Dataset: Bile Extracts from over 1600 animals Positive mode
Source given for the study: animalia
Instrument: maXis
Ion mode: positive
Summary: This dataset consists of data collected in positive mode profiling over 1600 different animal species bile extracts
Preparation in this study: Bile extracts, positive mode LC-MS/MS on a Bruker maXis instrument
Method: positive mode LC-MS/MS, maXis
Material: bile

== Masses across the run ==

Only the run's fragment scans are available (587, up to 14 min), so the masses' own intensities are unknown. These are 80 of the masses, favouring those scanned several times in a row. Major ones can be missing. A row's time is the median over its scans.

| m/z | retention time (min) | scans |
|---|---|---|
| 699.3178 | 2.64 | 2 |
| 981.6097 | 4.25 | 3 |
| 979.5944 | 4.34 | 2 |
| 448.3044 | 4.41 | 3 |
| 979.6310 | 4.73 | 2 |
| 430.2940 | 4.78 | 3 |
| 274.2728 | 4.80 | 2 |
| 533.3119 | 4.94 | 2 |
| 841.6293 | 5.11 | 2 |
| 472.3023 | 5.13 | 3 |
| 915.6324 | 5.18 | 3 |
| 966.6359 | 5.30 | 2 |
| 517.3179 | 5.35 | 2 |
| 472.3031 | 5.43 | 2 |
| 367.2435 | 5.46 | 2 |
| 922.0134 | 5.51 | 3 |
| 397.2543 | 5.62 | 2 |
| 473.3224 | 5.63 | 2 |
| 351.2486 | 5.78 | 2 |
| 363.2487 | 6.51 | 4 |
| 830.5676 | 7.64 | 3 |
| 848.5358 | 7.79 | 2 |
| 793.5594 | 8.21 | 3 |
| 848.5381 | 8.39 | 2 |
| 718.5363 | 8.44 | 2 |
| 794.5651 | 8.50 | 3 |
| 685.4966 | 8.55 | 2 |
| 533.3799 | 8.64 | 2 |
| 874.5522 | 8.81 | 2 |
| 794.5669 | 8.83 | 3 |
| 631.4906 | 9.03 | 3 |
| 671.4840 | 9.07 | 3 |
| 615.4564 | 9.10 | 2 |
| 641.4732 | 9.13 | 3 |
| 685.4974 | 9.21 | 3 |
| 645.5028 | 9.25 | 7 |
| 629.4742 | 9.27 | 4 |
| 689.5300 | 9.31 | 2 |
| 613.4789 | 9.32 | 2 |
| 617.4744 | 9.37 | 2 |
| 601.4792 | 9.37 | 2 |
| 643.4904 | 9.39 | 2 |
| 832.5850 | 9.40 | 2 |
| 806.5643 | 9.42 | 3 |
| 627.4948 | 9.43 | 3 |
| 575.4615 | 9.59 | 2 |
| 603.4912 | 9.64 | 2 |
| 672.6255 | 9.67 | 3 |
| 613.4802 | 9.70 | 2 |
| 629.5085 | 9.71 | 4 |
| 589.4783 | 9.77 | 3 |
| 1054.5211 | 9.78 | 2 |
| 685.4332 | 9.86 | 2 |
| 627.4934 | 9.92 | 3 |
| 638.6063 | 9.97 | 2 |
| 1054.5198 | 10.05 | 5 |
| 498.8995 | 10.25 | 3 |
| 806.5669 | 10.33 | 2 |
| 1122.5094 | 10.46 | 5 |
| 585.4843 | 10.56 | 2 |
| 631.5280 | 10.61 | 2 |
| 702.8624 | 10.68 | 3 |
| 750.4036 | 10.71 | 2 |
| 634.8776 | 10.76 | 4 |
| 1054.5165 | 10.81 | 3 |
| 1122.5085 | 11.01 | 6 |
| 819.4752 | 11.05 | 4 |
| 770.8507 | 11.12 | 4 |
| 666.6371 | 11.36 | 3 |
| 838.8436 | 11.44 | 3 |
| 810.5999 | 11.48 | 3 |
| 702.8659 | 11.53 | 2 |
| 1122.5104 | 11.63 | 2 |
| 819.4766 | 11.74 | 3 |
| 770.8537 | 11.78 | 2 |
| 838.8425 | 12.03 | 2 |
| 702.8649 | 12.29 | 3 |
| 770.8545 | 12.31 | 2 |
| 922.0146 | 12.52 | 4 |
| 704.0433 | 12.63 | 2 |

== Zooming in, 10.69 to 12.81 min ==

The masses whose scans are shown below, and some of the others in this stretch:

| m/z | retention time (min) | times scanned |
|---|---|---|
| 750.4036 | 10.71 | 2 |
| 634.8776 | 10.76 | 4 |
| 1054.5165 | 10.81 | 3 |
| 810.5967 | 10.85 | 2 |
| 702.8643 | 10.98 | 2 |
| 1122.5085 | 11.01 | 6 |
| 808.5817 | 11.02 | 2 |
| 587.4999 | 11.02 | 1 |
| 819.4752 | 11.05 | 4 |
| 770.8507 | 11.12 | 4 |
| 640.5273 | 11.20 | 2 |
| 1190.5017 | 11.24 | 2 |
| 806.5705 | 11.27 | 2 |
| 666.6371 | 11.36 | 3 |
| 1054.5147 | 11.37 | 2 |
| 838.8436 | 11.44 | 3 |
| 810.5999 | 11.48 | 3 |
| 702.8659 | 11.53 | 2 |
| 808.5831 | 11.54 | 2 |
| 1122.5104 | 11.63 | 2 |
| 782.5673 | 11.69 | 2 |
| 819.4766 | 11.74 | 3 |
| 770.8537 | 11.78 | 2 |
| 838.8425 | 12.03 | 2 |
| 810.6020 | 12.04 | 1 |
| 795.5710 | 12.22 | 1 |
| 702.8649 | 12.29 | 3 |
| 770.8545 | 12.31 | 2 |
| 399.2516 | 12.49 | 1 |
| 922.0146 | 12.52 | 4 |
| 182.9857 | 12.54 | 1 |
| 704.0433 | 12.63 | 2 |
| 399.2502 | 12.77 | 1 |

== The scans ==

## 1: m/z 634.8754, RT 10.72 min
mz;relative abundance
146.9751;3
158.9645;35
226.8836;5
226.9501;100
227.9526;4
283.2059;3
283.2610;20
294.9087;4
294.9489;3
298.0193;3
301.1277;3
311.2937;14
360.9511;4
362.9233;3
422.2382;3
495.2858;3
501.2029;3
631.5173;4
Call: Likely salt cluster ion.

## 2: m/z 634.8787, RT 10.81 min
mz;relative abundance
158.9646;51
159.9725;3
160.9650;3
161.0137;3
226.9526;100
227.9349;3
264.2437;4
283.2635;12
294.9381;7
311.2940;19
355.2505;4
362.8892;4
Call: Likely salt cluster ion.

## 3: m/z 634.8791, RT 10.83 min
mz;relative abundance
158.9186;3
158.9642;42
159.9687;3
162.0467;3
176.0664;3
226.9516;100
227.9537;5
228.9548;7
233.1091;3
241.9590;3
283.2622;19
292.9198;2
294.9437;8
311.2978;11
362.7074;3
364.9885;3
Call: Likely salt cluster ion.

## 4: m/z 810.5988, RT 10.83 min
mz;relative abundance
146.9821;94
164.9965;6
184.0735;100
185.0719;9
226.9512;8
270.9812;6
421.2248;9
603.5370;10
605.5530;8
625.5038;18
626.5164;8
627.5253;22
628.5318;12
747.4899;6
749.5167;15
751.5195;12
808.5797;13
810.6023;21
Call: Probably PC 38:4, C46H84NO8P, as [M+H]+.

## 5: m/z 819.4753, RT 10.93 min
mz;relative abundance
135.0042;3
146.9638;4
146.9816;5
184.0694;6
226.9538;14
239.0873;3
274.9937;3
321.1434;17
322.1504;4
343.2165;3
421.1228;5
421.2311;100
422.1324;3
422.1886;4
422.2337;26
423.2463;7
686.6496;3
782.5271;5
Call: Ion formula probably C36H78NaO14P2+.

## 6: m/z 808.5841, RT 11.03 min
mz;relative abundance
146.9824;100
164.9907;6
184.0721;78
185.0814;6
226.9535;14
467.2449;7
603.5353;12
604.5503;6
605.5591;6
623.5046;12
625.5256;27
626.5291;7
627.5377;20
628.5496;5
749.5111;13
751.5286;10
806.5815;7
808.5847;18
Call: Composition C46H83NO8P+; not identified further.

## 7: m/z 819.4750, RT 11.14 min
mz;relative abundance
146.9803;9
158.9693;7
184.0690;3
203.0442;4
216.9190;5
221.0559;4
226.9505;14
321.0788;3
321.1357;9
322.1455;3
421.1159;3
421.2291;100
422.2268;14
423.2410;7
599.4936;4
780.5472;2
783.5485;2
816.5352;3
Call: Ion formula probably C36H78NaO14P2+.
Fragment ions: 226.9505 = C4H5O7P2+

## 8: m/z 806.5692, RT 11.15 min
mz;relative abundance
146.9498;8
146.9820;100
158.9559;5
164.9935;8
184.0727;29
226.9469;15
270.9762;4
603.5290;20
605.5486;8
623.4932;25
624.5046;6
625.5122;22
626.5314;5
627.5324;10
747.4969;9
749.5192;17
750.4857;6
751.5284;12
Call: Ion formula probably C46H81NO8P+.

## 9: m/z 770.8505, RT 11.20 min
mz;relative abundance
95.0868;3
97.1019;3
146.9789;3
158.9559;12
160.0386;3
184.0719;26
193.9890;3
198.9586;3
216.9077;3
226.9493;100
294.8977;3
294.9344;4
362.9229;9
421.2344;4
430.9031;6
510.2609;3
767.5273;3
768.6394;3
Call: Likely salt cluster ion. A better scan would help confirm this.

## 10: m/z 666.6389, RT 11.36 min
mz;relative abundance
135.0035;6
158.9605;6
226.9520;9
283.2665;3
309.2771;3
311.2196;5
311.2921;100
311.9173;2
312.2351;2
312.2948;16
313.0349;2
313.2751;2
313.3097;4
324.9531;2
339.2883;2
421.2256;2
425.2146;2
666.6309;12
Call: Ion formula probably C42H84NO4+.
Fragment ions: 666.6309 = C42H84NO4+ (precursor) | 311.2921 = C20H39O2+ | 311.2196 = C18H31O4+

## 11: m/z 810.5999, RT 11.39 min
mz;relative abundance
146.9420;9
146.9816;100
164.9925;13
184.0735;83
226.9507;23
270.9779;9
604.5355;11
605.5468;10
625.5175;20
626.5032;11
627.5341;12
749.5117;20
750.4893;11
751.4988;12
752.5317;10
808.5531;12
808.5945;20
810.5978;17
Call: Ion formula probably C46H85NO8P+. Some main peaks are unassigned, so the spectrum may be mixed.

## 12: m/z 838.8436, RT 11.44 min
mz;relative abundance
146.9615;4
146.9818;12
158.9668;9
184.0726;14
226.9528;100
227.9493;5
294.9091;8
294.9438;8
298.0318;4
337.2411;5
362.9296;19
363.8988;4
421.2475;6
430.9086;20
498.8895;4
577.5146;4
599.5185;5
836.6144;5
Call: Likely salt cluster ion.

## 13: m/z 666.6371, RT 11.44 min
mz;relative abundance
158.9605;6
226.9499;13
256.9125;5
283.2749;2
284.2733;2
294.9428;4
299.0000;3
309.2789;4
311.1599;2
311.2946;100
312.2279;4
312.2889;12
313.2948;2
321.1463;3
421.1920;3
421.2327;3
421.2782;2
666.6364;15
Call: Ion C42H84NO4+, likely [M]+ of C42H84NO4; structure open.
Ranked candidates for C42H84NO4 [M]+: dimethylbis[2-(octadecanoyloxy)ethyl]azanium, CCCCCCCCCCCCCCCCCC(=O)OCC[N+](C)(C)CCOC(=O)CCCCCCCCCCCCCCCCC 0.46 | something else 0.54
Fragment ions: 666.6364 = C42H84NO4+ (precursor) | 312.2889 = C19H38NO2+ | 311.2946 = C20H39O2+ | 309.2789 = C20H37O2+

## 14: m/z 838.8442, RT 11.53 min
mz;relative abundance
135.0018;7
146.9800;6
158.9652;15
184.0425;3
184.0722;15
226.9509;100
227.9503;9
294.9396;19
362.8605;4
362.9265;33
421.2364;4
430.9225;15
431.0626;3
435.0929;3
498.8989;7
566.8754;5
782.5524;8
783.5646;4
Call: Likely salt cluster ion.

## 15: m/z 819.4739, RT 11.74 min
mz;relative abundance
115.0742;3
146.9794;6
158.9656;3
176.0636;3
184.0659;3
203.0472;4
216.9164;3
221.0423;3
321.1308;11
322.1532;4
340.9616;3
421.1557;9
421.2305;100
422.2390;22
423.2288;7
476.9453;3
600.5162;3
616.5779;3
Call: Composition C36H78NaO14P2+; not identified further. A better scan would help confirm this.

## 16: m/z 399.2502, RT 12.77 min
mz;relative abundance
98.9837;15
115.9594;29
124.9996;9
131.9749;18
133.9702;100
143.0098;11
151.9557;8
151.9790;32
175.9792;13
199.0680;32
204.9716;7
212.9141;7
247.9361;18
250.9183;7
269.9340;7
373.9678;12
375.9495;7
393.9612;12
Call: Ion formula probably C18H40O7P+. Some main peaks are unassigned, so the spectrum may be mixed.

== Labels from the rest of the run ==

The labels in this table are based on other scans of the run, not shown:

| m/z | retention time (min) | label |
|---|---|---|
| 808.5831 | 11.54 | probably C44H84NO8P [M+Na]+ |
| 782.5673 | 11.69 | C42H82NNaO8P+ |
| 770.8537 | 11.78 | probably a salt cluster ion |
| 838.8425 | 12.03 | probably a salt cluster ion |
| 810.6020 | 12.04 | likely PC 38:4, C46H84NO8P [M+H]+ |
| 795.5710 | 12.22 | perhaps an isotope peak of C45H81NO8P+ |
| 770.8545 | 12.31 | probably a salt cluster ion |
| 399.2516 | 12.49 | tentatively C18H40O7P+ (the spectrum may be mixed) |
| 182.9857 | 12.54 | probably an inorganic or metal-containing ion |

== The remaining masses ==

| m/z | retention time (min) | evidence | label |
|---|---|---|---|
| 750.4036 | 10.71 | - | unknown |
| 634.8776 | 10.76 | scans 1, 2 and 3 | probably a salt cluster ion |
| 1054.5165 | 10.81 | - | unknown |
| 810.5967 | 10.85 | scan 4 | likely PC 38:4, C46H84NO8P [M+H]+ |
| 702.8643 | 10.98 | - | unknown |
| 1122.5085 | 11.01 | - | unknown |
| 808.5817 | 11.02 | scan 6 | probably C46H83NO8P+ |
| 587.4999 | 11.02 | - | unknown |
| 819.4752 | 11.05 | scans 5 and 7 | tentatively C36H78NaO14P2+ |
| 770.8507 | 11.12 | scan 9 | probably a salt cluster ion |
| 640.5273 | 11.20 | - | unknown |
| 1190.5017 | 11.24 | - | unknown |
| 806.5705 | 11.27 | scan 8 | tentatively C46H81NO8P+ |
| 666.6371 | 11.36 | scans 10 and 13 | probably C42H84NO4 [M]+ |
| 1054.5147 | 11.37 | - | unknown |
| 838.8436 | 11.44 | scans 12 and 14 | probably a salt cluster ion |
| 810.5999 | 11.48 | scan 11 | tentatively C46H85NO8P+ (the spectrum may be mixed) |
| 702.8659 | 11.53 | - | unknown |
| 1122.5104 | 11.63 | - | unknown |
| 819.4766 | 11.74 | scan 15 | probably C36H78NaO14P2+ |
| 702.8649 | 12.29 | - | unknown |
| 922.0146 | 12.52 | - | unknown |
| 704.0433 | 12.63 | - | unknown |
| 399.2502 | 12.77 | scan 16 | tentatively C18H40O7P+ (the spectrum may be mixed) |